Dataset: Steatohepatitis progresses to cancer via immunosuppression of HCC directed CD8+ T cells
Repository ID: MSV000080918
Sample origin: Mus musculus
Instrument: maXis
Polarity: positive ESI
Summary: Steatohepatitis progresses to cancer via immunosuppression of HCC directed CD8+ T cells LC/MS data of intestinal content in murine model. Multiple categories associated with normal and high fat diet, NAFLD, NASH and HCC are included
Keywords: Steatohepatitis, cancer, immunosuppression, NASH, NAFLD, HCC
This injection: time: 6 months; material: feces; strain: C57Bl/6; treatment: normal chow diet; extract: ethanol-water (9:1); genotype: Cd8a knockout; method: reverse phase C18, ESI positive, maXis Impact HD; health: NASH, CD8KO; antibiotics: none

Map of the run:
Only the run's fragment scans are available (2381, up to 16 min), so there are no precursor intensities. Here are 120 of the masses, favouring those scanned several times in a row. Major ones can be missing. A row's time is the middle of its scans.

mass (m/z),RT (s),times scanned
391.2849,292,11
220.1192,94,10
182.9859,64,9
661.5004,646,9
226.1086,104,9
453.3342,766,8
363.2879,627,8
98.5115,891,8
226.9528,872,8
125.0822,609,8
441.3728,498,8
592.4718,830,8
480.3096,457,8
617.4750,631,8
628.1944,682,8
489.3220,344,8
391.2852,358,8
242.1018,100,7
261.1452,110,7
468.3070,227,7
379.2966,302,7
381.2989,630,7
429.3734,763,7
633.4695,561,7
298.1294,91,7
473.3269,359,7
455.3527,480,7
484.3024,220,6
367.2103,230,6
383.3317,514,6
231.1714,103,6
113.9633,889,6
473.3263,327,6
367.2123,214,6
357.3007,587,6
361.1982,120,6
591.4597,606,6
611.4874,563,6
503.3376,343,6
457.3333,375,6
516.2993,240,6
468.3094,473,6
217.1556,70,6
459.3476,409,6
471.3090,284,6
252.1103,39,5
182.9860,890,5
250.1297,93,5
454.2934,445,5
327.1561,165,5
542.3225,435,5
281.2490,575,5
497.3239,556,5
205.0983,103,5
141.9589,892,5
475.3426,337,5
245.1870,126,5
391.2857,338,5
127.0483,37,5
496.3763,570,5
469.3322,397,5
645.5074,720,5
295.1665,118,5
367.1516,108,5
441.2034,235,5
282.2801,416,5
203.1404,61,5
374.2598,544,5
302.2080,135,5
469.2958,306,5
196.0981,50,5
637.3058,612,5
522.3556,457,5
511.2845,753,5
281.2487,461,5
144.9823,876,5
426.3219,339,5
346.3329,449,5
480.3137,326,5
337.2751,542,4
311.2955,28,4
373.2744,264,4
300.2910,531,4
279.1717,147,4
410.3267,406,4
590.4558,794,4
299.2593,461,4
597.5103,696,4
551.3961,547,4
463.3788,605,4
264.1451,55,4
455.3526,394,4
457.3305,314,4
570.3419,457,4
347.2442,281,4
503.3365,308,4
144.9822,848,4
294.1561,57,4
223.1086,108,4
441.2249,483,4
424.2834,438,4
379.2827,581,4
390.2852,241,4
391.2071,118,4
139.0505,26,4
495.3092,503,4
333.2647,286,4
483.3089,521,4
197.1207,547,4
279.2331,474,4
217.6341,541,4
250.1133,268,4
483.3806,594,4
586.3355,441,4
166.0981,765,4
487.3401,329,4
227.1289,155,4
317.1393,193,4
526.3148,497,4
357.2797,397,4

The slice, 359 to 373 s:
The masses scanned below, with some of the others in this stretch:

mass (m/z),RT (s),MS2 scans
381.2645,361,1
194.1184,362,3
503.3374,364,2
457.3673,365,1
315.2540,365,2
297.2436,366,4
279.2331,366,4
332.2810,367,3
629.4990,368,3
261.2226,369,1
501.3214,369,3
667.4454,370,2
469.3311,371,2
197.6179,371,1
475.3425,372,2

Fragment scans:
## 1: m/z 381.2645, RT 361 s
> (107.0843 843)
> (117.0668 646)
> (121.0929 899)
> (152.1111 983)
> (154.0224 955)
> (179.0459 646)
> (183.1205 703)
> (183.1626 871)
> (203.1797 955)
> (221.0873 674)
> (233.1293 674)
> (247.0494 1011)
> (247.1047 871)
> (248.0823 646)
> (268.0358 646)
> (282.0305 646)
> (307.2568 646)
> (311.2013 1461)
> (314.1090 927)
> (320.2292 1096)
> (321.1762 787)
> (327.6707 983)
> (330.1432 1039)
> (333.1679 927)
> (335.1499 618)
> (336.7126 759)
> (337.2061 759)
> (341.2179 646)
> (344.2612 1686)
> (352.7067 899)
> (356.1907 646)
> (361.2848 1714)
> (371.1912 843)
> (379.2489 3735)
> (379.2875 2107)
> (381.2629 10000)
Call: Tentative composition C22H37O5+.

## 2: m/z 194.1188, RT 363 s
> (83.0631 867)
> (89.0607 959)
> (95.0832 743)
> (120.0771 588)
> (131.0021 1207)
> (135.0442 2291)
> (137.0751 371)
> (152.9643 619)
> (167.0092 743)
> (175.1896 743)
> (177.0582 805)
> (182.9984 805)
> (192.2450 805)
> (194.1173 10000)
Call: Composition C11H16NO2+; not identified further. A better scan would help confirm this.

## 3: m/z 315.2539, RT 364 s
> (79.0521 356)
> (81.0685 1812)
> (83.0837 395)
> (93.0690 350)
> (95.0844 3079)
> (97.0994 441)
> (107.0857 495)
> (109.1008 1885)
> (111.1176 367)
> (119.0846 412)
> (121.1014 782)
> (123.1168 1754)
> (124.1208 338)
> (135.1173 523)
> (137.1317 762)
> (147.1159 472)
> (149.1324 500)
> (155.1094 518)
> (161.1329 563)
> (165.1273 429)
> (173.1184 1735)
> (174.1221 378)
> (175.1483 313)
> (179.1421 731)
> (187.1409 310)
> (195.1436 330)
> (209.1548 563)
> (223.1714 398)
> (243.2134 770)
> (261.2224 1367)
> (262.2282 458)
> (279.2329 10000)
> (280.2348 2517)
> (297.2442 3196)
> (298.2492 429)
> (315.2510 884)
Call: Composition C18H35O4+; not identified further. May be an in-source fragment.
Fragment ions: m/z 315.2510 C18H35O4+ precursor; m/z 297.2442 C18H33O3+ (H2O lost); m/z 279.2329 C18H31O2+ (2 H2O lost); m/z 261.2224 C18H29O+ (3 H2O lost); m/z 173.1184 C9H17O3+ (C9H18O lost); m/z 165.1273 C11H17O+; m/z 161.1329 C12H17+; m/z 149.1324 C11H17+; m/z 137.1317 C10H17+ (C8H18O4 lost); m/z 135.1173 C10H15+; m/z 123.1168 C9H15+ (C9H20O4 lost); m/z 121.1014 C9H13+; m/z 109.1008 C8H13+; m/z 107.0857 C8H11+

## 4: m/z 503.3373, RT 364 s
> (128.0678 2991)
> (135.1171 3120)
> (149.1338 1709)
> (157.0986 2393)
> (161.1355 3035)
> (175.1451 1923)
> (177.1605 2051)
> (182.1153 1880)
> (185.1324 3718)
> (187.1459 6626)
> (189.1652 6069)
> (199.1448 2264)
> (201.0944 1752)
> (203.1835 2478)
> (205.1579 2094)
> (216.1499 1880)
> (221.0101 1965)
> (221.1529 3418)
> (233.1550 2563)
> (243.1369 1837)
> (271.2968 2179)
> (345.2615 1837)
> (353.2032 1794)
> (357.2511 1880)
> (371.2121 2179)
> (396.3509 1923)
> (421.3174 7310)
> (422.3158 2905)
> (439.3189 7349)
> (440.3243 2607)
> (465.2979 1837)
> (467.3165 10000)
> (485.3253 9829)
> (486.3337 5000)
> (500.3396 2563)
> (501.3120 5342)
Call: Composition C30H47O6+; not identified further.

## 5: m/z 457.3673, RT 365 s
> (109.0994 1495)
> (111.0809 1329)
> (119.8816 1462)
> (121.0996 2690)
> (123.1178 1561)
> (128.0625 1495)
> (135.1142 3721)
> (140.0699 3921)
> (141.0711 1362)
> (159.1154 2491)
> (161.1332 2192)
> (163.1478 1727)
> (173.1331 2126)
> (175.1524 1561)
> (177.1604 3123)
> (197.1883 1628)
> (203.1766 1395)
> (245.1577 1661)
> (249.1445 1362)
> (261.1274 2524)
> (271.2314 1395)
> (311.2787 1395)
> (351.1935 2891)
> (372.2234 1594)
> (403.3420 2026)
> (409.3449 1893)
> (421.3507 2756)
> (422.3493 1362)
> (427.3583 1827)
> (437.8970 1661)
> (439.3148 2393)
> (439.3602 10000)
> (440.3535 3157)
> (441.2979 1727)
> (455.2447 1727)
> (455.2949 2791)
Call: Composition C30H49O3+; not identified further. Some main peaks are unassigned, so the spectrum may be mixed.

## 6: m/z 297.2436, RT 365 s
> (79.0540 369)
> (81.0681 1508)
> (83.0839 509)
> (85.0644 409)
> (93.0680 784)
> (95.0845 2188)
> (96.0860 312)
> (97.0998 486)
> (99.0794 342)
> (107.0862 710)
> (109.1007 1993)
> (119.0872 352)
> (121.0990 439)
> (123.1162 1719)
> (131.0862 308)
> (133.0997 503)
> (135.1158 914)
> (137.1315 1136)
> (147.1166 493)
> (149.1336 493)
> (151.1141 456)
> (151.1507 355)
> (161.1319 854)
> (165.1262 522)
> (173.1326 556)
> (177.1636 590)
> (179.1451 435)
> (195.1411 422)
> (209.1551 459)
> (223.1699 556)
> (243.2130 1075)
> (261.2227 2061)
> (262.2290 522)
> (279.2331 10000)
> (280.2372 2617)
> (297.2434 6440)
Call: Composition C18H33O3+; not identified further. May be an in-source fragment.
Fragment ions: m/z 297.2434 C18H33O3+ precursor; m/z 279.2331 C18H31O2+ (H2O lost); m/z 261.2227 C18H29O+ (2 H2O lost); m/z 223.1699 C14H23O2+ (C4H10O lost); m/z 209.1551 C13H21O2+ (C5H12O lost); m/z 177.1636 C13H21+ (C5H12O3 lost); m/z 161.1319 C12H17+; m/z 149.1336 C11H17+ (C7H16O3 lost); m/z 147.1166 C11H15+; m/z 123.1162 C9H15+ (C9H18O3 lost); m/z 109.1007 C8H13+ (C10H20O3 lost); m/z 107.0862 C8H11+ (C10H22O3 lost); m/z 85.0644 C5H9O+

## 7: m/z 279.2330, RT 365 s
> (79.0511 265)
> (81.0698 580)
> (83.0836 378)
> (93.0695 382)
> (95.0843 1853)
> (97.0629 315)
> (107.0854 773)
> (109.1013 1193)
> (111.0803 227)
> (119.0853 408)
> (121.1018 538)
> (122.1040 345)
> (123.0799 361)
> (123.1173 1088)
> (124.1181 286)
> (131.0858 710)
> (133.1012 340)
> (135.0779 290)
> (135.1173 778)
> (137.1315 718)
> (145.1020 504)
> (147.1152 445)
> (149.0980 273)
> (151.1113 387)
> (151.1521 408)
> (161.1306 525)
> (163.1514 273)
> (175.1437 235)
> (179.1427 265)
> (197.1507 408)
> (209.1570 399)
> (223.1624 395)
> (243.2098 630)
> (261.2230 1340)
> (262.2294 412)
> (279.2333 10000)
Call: Composition C18H31O2+; not identified further.
Fragment ions: m/z 279.2333 C18H31O2+ precursor; m/z 262.2294 C18H30O+•; m/z 261.2230 C18H29O+ (H2O lost); m/z 243.2098 C18H27+ (2 H2O lost); m/z 179.1427 C12H19O+ (C6H12O lost); m/z 151.1113 C10H15O+ (C8H16O lost); m/z 145.1020 C11H13+; m/z 135.1173 C10H15+ (C8H16O2 lost); m/z 133.1012 C10H13+ (C8H18O2 lost); m/z 131.0858 C10H11+; m/z 123.1173 C9H15+ (C9H16O2 lost); m/z 123.0799 C8H11O+ (C10H20O lost); m/z 121.1018 C9H13+ (C9H18O2 lost); m/z 119.0853 C9H11+ (C9H20O2 lost); m/z 111.0803 C7H11O+ (C11H20O lost); m/z 109.1013 C8H13+ (C10H18O2 lost); m/z 107.0854 C8H11+ (C10H20O2 lost); m/z 93.0695 C7H9+ (C11H22O2 lost); m/z 81.0698 C6H9+ (C12H22O2 lost)

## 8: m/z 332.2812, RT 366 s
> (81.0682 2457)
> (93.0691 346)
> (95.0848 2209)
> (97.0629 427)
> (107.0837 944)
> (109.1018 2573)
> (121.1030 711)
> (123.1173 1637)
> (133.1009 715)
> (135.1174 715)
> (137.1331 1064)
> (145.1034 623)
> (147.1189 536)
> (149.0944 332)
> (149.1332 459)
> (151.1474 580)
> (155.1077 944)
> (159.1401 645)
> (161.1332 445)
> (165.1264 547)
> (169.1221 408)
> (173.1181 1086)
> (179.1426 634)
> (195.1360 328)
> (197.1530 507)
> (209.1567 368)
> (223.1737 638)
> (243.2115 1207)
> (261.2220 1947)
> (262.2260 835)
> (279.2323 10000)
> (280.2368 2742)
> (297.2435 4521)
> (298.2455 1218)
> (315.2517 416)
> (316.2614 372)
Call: Likely formula C18H34O4 ([M+NH4]+, ion C18H38NO4+).
Fragment ions: m/z 315.2517 C18H35O4+ (NH3 lost); m/z 297.2435 C18H33O3+ (H2O + NH3 lost); m/z 279.2323 C18H31O2+ (2 H2O + NH3 lost); m/z 261.2220 C18H29O+; m/z 243.2115 C18H27+; m/z 179.1426 C12H19O+; m/z 173.1181 C9H17O3+ (C9H21NO lost); m/z 169.1221 C10H17O2+; m/z 161.1332 C12H17+; m/z 155.1077 C9H15O2+; m/z 151.1474 C11H19+; m/z 149.1332 C11H17+; m/z 137.1331 C10H17+; m/z 135.1174 C10H15+; m/z 133.1009 C10H13+; m/z 123.1173 C9H15+; m/z 109.1018 C8H13+; m/z 95.0848 C7H11+

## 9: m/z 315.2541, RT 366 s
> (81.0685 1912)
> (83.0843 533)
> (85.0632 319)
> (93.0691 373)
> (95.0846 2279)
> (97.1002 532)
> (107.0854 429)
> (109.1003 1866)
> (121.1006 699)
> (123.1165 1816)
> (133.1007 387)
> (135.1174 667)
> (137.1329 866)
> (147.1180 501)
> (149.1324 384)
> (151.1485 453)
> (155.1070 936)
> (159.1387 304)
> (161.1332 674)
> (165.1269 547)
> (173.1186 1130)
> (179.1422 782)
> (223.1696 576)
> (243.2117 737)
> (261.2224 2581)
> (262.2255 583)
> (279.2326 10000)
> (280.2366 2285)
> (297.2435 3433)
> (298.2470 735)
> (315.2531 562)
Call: Comes out with scan 8, and together they fit one molecule, C18H34O4, as [M+NH4]+ there and [M+H]+ here. That would make the ion C18H35O4+.
Fragment ions: m/z 315.2531 C18H35O4+ precursor; m/z 297.2435 C18H33O3+ (H2O lost); m/z 279.2326 C18H31O2+ (2 H2O lost); m/z 261.2224 C18H29O+ (3 H2O lost); m/z 243.2117 C18H27+; m/z 165.1269 C11H17O+; m/z 161.1332 C12H17+; m/z 155.1070 C9H15O2+ (C9H20O2 lost); m/z 151.1485 C11H19+ (C7H16O4 lost); m/z 147.1180 C11H15+; m/z 137.1329 C10H17+ (C8H18O4 lost); m/z 135.1174 C10H15+; m/z 123.1165 C9H15+ (C9H20O4 lost); m/z 121.1006 C9H13+; m/z 107.0854 C8H11+

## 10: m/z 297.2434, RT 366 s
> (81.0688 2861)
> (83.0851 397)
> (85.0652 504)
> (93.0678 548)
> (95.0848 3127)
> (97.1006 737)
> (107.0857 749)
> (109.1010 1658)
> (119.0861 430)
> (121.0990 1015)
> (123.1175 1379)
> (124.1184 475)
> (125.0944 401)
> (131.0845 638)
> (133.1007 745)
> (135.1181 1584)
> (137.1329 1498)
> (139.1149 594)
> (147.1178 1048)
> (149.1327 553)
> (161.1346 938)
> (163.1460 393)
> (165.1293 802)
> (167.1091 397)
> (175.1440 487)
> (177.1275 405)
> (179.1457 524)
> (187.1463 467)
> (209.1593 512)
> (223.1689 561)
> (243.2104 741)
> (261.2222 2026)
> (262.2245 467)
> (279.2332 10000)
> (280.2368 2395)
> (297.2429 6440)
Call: Appears at about the same time as scan 8, and together they fit one molecule, C18H34O4, as [M+NH4]+ there and [M+H-H2O]+ here. So this ion is probably C18H33O3+.
Fragment ions: m/z 297.2429 C18H33O3+ precursor; m/z 279.2332 C18H31O2+ (H2O lost); m/z 261.2222 C18H29O+ (2 H2O lost); m/z 243.2104 C18H27+ (3 H2O lost); m/z 223.1689 C14H23O2+ (C4H10O lost); m/z 149.1327 C11H17+ (C7H16O3 lost); m/z 147.1178 C11H15+; m/z 137.1329 C10H17+ (C8H16O3 lost); m/z 133.1007 C10H13+; m/z 123.1175 C9H15+ (C9H18O3 lost); m/z 119.0861 C9H11+; m/z 109.1010 C8H13+ (C10H20O3 lost); m/z 107.0857 C8H11+ (C10H22O3 lost); m/z 97.1006 C7H13+; m/z 95.0848 C7H11+; m/z 85.0652 C5H9O+

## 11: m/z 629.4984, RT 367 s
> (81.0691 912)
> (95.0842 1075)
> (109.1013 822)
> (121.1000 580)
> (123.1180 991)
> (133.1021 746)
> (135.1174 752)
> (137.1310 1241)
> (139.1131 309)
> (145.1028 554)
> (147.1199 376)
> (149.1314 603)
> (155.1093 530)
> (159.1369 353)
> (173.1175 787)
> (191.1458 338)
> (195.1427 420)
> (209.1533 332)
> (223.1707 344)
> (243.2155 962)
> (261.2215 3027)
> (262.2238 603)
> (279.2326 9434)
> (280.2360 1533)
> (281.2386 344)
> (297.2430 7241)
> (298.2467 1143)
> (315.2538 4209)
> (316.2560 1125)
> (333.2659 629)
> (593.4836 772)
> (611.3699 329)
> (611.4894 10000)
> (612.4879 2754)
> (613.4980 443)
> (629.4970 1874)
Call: Composition C36H69O8+; not identified further.
Fragment ions: m/z 629.4970 C36H69O8+ precursor; m/z 611.4894 C36H67O7+ (H2O lost); m/z 333.2659 C18H37O5+; m/z 315.2538 C18H35O4+; m/z 297.2430 C18H33O3+; m/z 279.2326 C18H31O2+; m/z 261.2215 C18H29O+; m/z 173.1175 C9H17O3+; m/z 135.1174 C10H15+; m/z 133.1021 C10H13+; m/z 123.1180 C9H15+; m/z 109.1013 C8H13+; m/z 81.0691 C6H9+

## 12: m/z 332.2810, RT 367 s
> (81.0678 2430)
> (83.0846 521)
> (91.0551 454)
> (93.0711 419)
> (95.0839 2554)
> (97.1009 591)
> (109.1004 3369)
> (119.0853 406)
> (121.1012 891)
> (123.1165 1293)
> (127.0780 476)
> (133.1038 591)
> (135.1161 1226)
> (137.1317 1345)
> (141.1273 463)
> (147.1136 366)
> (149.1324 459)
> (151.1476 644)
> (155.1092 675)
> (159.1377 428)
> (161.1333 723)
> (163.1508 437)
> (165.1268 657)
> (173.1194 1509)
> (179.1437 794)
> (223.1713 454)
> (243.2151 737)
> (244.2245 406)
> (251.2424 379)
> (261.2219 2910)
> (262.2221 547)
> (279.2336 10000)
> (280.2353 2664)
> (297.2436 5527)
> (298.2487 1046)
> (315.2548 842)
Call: Likely formula C18H34O4 ([M+NH4]+, ion C18H38NO4+).
Fragment ions: m/z 315.2548 C18H35O4+ (NH3 lost); m/z 297.2436 C18H33O3+ (H2O + NH3 lost); m/z 279.2336 C18H31O2+ (2 H2O + NH3 lost); m/z 261.2219 C18H29O+; m/z 179.1437 C12H19O+; m/z 165.1268 C11H17O+; m/z 161.1333 C12H17+; m/z 159.1377 C9H19O2+ (C9H19NO2 lost); m/z 151.1476 C11H19+; m/z 149.1324 C11H17+; m/z 141.1273 C9H17O+ (C9H21NO3 lost); m/z 135.1161 C10H15+; m/z 123.1165 C9H15+; m/z 121.1012 C9H13+; m/z 119.0853 C9H11+; m/z 109.1004 C8H13+; m/z 97.1009 C7H13+; m/z 91.0551 C7H7+

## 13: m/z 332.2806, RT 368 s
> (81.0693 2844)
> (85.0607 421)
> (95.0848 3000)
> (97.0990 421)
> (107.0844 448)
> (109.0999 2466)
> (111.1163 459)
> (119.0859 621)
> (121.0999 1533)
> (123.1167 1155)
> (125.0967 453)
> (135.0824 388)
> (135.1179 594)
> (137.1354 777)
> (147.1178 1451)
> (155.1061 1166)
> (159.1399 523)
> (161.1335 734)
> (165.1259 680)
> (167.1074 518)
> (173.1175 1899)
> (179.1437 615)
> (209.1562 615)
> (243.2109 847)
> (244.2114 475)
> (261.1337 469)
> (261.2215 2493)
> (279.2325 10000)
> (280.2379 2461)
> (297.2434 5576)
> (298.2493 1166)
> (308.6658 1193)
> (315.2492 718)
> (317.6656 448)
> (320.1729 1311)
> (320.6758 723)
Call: Likely formula C18H34O4 ([M+NH4]+, ion C18H38NO4+).
Fragment ions: m/z 297.2434 C18H33O3+ (H2O + NH3 lost); m/z 279.2325 C18H31O2+ (2 H2O + NH3 lost); m/z 261.2215 C18H29O+; m/z 243.2109 C18H27+; m/z 179.1437 C12H19O+; m/z 173.1175 C9H17O3+ (C9H21NO lost); m/z 167.1074 C10H15O2+; m/z 161.1335 C12H17+; m/z 155.1061 C9H15O2+; m/z 147.1178 C11H15+; m/z 135.1179 C10H15+; m/z 125.0967 C8H13O+; m/z 123.1167 C9H15+; m/z 119.0859 C9H11+; m/z 111.1163 C8H15+; m/z 95.0848 C7H11+; m/z 81.0693 C6H9+

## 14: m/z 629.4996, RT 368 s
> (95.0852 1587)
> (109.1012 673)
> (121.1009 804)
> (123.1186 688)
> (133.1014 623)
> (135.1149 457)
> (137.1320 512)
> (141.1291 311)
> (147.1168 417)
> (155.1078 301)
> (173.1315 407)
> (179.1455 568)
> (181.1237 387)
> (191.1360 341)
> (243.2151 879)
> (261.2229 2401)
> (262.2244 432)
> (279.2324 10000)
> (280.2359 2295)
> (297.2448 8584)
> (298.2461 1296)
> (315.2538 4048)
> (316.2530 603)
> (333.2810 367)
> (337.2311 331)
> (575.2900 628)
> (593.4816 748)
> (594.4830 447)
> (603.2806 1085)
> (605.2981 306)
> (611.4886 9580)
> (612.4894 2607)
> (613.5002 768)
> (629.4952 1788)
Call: Composition C36H69O8+; not identified further.
Fragment ions: m/z 629.4952 C36H69O8+ precursor; m/z 611.4886 C36H67O7+ (H2O lost); m/z 593.4816 C36H65O6+ (2 H2O lost); m/z 315.2538 C18H35O4+; m/z 279.2324 C18H31O2+; m/z 261.2229 C18H29O+; m/z 147.1168 C11H15+; m/z 137.1320 C10H17+; m/z 133.1014 C10H13+; m/z 121.1009 C9H13+; m/z 109.1012 C8H13+; m/z 95.0852 C7H11+

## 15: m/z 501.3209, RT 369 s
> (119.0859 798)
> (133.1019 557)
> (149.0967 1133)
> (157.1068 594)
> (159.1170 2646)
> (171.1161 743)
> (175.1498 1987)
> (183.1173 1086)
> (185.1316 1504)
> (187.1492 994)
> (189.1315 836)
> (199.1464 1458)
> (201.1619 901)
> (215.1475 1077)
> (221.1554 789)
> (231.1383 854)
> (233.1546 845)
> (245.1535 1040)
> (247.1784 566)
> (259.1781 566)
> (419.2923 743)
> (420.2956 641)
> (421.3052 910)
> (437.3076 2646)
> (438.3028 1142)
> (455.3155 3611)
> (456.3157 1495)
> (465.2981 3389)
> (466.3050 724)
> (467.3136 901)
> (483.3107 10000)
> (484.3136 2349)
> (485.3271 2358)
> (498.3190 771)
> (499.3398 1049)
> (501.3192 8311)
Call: Composition C30H45O6+; not identified further.
Fragment ions: m/z 501.3192 C30H45O6+ precursor; m/z 483.3107 C30H43O5+ (H2O lost); m/z 465.2981 C30H41O4+ (2 H2O lost); m/z 455.3155 C29H43O4+ (CH2O2 lost); m/z 437.3076 C29H41O3+ (CH2O2 + H2O lost); m/z 245.1535 C16H21O2+; m/z 233.1546 C15H21O2+; m/z 231.1383 C15H19O2+; m/z 187.1492 C14H19+; m/z 183.1173 C14H15+; m/z 171.1161 C13H15+; m/z 159.1170 C12H15+; m/z 149.0967 C10H13O+; m/z 133.1019 C10H13+; m/z 119.0859 C9H11+

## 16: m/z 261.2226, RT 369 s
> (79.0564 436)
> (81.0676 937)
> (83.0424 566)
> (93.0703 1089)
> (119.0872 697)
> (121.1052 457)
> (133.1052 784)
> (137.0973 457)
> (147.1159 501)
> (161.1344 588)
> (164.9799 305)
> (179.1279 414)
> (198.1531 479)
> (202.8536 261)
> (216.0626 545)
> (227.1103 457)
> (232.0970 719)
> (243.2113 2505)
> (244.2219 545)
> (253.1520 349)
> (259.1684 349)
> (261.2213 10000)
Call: Composition C18H29O+; not identified further.

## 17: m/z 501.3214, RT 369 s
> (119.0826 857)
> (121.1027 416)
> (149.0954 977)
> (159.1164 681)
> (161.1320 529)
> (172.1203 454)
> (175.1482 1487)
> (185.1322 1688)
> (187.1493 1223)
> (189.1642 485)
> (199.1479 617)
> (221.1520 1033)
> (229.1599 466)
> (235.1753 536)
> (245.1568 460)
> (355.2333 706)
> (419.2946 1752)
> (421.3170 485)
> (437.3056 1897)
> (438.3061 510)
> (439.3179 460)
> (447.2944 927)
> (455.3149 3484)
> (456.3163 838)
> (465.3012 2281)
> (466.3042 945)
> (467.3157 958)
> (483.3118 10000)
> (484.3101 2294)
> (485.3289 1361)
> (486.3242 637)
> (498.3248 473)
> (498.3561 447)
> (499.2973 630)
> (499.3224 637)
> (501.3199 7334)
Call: Composition C30H45O6+; not identified further.
Fragment ions: m/z 501.3199 C30H45O6+ precursor; m/z 483.3118 C30H43O5+ (H2O lost); m/z 465.3012 C30H41O4+ (2 H2O lost); m/z 455.3149 C29H43O4+ (CH2O2 lost); m/z 437.3056 C29H41O3+ (CH2O2 + H2O lost); m/z 419.2946 C29H39O2+; m/z 229.1599 C16H21O+; m/z 199.1479 C15H19+; m/z 189.1642 C14H21+; m/z 187.1493 C14H19+; m/z 185.1322 C14H17+; m/z 175.1482 C13H19+; m/z 161.1320 C12H17+; m/z 159.1164 C12H15+; m/z 149.0954 C10H13O+

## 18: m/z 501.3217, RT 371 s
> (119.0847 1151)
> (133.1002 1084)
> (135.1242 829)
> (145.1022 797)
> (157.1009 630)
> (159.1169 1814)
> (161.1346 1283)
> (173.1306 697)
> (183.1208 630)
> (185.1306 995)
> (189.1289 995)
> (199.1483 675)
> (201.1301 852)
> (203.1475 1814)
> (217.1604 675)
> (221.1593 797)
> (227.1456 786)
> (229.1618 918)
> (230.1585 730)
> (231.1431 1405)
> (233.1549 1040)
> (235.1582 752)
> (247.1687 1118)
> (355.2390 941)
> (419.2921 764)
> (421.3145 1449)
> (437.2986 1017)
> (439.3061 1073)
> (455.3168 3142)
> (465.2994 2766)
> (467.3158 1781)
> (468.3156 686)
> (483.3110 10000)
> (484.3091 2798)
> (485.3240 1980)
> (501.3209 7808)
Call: Composition C30H45O6+; not identified further.
Fragment ions: m/z 501.3209 C30H45O6+ precursor; m/z 483.3110 C30H43O5+ (H2O lost); m/z 465.2994 C30H41O4+ (2 H2O lost); m/z 455.3168 C29H43O4+ (CH2O2 lost); m/z 247.1687 C16H23O2+; m/z 233.1549 C15H21O2+; m/z 199.1483 C15H19+; m/z 159.1169 C12H15+; m/z 157.1009 C12H13+; m/z 145.1022 C11H13+

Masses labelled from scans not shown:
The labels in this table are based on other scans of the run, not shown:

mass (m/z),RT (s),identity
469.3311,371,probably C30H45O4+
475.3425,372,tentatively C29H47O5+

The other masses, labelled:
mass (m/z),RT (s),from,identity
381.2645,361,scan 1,tentatively C22H37O5+
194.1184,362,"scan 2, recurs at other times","probably C11H16NO2+ (perhaps background, or a peak's tail)"
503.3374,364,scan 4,probably C30H47O6+
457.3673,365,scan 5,probably C30H49O3+ (the spectrum may be mixed)
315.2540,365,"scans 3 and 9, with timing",probably [M+H]+ of the molecule that gives 332.2810 (C18H34O4)
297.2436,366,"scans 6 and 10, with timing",probably [M+H-H2O]+ of the molecule that gives 332.2810 (C18H34O4)
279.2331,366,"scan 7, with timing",probably [M+H-2H2O]+ of the molecule that gives 332.2810 (C18H34O4)
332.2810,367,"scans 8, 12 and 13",probably C18H34O4 [M+NH4]+
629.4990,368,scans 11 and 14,C36H69O8+
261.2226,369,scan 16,probably C18H29O+
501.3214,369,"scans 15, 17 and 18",C30H45O6+
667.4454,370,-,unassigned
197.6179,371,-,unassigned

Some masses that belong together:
- At 367 s, 4 masses probably come from one molecule, C18H34O4: 332.2810 [M+NH4]+, 315.2540 [M+H]+, 297.2436 [M+H-H2O]+ and 279.2331 [M+H-2H2O]+.